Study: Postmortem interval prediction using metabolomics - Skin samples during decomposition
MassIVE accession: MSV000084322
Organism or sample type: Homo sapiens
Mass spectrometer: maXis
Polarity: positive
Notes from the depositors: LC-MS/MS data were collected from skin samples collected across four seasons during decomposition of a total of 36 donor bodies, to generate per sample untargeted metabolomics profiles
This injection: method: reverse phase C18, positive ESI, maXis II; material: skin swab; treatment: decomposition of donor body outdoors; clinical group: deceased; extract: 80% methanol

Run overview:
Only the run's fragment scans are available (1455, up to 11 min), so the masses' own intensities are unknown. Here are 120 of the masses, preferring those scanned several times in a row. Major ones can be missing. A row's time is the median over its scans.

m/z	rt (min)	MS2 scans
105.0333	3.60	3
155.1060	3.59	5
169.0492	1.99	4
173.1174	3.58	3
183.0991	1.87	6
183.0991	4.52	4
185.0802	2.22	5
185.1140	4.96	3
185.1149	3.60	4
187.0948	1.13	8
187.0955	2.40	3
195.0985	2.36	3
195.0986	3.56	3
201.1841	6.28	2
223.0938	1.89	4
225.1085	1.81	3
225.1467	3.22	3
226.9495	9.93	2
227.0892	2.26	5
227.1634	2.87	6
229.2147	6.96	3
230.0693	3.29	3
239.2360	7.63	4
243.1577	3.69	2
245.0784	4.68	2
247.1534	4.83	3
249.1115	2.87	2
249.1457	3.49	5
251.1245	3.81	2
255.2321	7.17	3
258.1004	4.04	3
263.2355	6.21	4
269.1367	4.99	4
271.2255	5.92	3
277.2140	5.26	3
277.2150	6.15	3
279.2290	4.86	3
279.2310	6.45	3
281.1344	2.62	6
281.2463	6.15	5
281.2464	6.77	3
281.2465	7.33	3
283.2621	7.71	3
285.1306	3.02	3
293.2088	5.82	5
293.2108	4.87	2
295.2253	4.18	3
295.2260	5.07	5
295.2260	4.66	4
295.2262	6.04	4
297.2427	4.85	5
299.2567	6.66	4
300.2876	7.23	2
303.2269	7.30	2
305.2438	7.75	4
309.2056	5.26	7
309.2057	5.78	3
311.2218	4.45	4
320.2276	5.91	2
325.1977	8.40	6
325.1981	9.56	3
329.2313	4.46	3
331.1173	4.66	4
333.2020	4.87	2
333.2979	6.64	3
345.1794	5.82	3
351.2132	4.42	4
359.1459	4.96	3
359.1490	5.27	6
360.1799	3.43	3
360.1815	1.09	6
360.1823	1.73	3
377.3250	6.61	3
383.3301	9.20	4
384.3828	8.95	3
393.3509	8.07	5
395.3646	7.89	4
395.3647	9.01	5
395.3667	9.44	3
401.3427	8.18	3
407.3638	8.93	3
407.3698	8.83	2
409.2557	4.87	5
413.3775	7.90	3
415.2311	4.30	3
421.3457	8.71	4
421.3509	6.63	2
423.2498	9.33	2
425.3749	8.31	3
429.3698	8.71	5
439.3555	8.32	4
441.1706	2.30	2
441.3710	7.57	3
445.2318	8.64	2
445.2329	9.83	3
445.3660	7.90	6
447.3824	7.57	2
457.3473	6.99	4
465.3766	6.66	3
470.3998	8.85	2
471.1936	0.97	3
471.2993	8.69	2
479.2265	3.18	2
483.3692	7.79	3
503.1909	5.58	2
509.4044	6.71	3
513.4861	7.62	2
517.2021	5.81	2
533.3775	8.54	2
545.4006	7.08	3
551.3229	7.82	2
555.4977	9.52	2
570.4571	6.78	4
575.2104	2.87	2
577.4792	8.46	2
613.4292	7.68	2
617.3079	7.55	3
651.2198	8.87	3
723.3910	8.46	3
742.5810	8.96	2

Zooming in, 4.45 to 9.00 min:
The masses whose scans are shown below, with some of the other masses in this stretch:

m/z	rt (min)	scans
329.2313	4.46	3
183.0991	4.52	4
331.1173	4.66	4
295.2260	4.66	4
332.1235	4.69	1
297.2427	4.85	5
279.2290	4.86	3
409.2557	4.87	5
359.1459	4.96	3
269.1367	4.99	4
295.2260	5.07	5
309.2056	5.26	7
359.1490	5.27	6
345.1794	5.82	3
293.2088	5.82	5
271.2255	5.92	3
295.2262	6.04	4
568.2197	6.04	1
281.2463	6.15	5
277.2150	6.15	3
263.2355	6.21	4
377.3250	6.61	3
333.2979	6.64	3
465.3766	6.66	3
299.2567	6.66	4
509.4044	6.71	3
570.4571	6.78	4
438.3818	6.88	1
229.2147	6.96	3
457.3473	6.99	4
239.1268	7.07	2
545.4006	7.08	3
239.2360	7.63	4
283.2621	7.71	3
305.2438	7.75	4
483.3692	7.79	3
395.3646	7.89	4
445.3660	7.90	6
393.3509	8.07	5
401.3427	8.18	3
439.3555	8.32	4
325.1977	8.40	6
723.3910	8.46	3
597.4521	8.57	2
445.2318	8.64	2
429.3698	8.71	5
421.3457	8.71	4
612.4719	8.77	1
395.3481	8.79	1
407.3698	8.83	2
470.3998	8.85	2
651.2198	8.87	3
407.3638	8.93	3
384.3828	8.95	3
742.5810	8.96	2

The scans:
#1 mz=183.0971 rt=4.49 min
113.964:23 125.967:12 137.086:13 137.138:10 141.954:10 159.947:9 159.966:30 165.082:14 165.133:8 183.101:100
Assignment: Tentative composition C6H11N6O+. A better scan would help confirm this.

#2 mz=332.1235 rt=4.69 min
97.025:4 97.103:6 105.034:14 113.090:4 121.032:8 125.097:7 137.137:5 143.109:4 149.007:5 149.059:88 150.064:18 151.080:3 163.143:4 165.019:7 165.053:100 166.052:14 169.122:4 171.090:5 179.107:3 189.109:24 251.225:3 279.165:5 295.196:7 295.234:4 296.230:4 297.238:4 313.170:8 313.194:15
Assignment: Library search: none. Candidate ion formulas, none certain: C16H18N3O5+ 0.36. Low-mass fragments fit 97.103 C7H13+.

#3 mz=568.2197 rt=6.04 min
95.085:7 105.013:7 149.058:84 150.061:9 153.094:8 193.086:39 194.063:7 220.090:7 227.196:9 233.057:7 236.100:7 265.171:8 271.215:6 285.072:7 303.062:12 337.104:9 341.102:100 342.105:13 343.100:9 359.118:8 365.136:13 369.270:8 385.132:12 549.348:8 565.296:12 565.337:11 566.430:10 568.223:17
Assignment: Ion C30H34NO10+, likely [M+NH4]+ of C30H30O10; structure open. A better scan would help confirm this.
Fragment ions:
- m/z 95.085 C7H11+
- m/z 193.086 C11H13O3+
- m/z 233.057 C16H9O2+
- m/z 303.062 C19H11O4+
- m/z 337.104 C20H17O5+
- m/z 341.102 C19H17O6+
- m/z 365.136 C22H21O5+
- m/z 568.223 C30H34NO10+ (precursor)
Structure candidates for C30H30O10 [M+NH4]+, most likely first:
- 0.12 O=C(OCCOCCOC(=O)c1ccccc1C(=O)OCCOCCOC(=O)c1ccccc1)c1ccccc1 (in silico)
- 0.04 O=C(OCCOCCOC(=O)c1ccc(C(=O)OCCOCCOC(=O)c2ccccc2)cc1)c1ccccc1 (in silico)
- 0.84 not listed

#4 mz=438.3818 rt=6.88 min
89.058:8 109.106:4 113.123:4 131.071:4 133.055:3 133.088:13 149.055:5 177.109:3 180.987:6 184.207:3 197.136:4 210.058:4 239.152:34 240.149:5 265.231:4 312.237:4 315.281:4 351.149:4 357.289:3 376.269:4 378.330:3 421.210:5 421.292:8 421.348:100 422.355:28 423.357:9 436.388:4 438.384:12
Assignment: Tentative composition C23H52NO6+. A better scan would help confirm this. Much of the strong signal is not assigned to this ion.

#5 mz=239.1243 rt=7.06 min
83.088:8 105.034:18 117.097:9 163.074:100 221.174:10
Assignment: Ion C13H19O4+, likely [M+H]+ of C13H18O4; structure open. A better scan would help confirm this.
Fragment ions:
- m/z 105.034 C7H5O+ loss of C6H14O3
- m/z 163.074 C10H11O2+ loss of C3H8O2
Structure candidates for C13H18O4 [M+H]+, most likely first:
- 0.14 1-(2-hydroxypropoxy)propan-2-yl benzoate, CC(O)COCC(C)OC(=O)c1ccccc1
- 0.04 1-(1-hydroxypropan-2-yloxy)propan-2-yl benzoate, CC(CO)OCC(C)OC(=O)c1ccccc1
- 0.82 not listed

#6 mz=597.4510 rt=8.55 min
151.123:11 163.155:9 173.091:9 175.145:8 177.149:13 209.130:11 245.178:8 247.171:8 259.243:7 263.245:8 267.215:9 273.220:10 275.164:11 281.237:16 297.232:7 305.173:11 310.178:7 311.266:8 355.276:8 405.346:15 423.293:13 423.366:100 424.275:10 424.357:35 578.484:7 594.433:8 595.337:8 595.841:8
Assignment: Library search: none. No formula scored well. Low-mass fragments fit 163.155 C6H19N4O+, 151.123 C9H15N2+.

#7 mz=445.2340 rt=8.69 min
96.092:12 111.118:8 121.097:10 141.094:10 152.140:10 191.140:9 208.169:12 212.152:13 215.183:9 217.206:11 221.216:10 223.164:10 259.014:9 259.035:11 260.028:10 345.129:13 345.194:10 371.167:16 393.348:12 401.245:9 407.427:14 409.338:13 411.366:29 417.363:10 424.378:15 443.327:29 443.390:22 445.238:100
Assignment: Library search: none. No formula scored well. Mass differences fit CO2 to 401.245. Low-mass fragments fit 111.118 C8H15+.

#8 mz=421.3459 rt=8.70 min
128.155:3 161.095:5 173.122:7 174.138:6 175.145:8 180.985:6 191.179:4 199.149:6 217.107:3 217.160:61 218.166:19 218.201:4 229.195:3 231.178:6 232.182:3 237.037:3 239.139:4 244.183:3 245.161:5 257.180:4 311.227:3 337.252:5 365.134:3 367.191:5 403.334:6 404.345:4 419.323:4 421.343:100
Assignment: Tentative composition C30H45O+.
Fragment ions:
- m/z 161.095 C11H13O+
- m/z 191.179 C14H23+
- m/z 199.149 C15H19+
- m/z 217.160 C15H21O+
- m/z 229.195 C17H25+ loss of C13H20O
- m/z 337.252 C24H33O+ loss of C6H12
- m/z 403.334 C30H43+ loss of H2O
- m/z 421.343 C30H45O+ (precursor)

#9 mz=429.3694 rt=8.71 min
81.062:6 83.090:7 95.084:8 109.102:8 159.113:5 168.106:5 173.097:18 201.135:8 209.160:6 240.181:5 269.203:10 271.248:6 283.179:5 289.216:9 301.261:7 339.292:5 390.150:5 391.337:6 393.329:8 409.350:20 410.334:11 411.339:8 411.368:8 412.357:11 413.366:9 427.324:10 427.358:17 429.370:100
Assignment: Tentative composition C29H49O2+. A better scan would help confirm this.

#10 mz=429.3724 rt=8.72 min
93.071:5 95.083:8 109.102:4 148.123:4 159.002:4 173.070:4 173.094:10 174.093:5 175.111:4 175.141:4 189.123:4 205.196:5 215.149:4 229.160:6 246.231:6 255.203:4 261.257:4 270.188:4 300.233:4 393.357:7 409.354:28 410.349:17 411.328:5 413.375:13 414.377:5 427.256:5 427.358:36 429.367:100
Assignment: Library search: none. No formula scored well. Low-mass fragments fit 109.102 C8H13+, 93.071 C7H9+.

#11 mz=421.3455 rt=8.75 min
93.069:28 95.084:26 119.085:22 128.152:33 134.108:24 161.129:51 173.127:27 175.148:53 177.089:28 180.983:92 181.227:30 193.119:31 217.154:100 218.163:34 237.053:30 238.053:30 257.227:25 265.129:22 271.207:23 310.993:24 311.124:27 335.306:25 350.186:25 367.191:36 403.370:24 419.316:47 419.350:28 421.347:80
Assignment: Tentative composition C30H45O+. A better scan would help confirm this. Much of the strong signal is not assigned to this ion.

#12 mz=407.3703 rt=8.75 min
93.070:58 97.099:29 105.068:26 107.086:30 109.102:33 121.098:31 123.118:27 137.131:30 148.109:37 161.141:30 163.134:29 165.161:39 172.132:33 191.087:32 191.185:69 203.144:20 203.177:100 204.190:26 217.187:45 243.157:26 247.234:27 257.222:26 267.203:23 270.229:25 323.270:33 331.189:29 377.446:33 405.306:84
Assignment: Tentative composition C30H47+. A better scan would help confirm this. Much of the strong signal is not assigned to this ion.

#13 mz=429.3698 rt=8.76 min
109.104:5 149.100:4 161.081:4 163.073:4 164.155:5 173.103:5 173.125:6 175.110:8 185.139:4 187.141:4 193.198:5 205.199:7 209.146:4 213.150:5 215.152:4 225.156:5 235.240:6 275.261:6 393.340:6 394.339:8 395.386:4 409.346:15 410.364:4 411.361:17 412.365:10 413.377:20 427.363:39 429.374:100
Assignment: Tentative composition C29H49O2+. A better scan would help confirm this.

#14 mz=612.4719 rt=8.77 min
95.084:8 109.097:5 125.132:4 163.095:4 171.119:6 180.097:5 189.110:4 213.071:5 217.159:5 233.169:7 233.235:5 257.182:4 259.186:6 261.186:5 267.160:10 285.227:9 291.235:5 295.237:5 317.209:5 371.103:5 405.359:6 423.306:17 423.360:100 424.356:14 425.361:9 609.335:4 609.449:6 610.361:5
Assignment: Tentative composition C39H63O5+. What was isolated is the M+1 isotope of that ion.

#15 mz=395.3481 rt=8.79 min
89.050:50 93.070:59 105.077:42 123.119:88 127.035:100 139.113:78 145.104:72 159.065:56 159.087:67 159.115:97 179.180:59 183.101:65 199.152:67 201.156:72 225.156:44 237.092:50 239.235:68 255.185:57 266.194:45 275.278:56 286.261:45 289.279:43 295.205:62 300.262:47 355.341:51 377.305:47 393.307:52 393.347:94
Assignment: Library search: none. No formula scored well. Low-mass fragments fit 139.113 C9H15O+, 123.119 C9H15+.

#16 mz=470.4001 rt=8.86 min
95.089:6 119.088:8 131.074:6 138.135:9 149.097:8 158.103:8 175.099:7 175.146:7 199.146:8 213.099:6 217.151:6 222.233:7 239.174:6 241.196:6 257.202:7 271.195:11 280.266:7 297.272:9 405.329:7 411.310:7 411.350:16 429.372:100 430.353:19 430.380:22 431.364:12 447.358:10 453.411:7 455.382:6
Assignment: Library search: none. Candidate ion formulas, none certain: C31H52NO2+ 0.37.

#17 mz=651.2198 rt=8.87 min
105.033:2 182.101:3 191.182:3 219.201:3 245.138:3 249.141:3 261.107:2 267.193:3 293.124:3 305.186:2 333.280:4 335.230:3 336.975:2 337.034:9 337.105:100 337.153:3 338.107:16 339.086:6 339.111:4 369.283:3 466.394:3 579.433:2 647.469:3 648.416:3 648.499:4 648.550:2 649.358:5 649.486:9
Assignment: Ion formula C36H36NaO10+; adduct and structure open. A better scan would help confirm this.

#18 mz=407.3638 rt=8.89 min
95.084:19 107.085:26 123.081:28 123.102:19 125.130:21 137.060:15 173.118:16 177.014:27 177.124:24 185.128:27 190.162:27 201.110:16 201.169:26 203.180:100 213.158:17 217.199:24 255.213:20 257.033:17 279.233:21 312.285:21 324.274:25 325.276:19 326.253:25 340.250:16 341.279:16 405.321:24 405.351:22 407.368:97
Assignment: Tentative composition C30H47+. A better scan would help confirm this. Much of the strong signal is not assigned to this ion.

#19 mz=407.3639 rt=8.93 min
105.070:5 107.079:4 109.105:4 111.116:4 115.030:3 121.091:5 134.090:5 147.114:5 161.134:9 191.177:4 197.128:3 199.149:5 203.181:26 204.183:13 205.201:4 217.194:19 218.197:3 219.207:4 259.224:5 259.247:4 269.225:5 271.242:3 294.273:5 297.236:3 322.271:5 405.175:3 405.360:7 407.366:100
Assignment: Tentative composition C30H47+. A better scan would help confirm this.

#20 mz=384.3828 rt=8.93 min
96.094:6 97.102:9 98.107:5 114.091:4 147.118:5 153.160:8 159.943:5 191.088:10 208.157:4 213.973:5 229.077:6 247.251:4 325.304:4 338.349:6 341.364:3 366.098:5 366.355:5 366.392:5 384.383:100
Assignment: Tentative composition C24H50NO2+. A better scan would help confirm this.

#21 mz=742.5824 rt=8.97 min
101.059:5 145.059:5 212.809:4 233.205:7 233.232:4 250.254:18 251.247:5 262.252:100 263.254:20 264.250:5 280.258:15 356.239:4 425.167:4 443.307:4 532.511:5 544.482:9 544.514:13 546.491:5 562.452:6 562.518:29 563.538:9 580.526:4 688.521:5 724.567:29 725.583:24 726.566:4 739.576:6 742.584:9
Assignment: Likely the lipid HexCer 36:2;O3 (C42H79NO9, [M+H]+).
Fragment ions:
- m/z 101.059 C5H9O2+
- m/z 250.254 C17H32N+
- m/z 262.252 C18H32N+
- m/z 356.239 C26H30N+
- m/z 532.511 C35H66NO2+
- m/z 544.514 C36H66NO2+ loss of C6H14O7
- m/z 546.491 C35H64NO3+ loss of C7H16O6
- m/z 562.518 C36H68NO3+ loss of C6H12O6
- m/z 563.538 C37H71O3+ loss of C5H9NO6
- m/z 724.567 C42H78NO8+ loss of H2O
- m/z 742.584 C42H80NO9+ (precursor)

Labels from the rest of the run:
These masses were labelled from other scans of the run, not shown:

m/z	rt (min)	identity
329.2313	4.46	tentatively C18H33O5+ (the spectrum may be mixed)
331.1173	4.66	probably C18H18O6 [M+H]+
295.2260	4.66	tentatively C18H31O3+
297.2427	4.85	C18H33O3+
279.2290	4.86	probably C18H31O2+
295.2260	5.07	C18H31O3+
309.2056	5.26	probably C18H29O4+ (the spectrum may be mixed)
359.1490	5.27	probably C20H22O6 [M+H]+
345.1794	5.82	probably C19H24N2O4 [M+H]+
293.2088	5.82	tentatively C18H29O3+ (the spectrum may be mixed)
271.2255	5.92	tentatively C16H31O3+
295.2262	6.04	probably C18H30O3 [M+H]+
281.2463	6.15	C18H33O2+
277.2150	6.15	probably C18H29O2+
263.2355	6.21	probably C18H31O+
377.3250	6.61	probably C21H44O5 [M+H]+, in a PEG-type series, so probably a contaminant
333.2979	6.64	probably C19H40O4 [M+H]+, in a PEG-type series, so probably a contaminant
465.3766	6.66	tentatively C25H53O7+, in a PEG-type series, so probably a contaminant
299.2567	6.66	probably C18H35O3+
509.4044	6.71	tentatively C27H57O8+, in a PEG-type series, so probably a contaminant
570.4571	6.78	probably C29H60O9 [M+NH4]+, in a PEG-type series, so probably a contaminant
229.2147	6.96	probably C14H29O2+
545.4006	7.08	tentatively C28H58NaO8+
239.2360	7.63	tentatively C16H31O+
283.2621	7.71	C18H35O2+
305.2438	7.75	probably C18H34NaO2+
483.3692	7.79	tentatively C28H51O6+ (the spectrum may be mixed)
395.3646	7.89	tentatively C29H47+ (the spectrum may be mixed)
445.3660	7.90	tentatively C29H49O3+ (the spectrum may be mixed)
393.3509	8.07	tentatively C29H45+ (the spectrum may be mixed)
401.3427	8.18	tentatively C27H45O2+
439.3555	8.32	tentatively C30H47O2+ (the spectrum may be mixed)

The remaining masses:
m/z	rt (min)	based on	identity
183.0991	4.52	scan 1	tentatively C6H11N6O+
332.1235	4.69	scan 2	no label
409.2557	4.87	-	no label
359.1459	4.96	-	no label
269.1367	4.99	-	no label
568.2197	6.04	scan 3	probably C30H30O10 [M+NH4]+
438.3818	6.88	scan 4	tentatively C23H52NO6+ (the spectrum may be mixed)
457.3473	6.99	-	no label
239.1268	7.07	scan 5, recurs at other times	probably C13H18O4 [M+H]+ (perhaps background, or a peak's tail)
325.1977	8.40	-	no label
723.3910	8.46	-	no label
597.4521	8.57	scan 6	no label
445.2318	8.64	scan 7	no label
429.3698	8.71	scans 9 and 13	tentatively C29H49O2+
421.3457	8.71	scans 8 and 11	tentatively C30H45O+
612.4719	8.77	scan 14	perhaps an isotope peak of C39H63O5+
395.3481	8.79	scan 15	no label
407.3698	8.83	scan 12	tentatively C30H47+ (the spectrum may be mixed)
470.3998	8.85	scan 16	no label
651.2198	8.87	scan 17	probably C36H36NaO10+
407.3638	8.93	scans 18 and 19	tentatively C30H47+ (the spectrum may be mixed)
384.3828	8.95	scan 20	tentatively C24H50NO2+
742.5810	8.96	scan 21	likely HexCer 36:2;O3, C42H79NO9 [M+H]+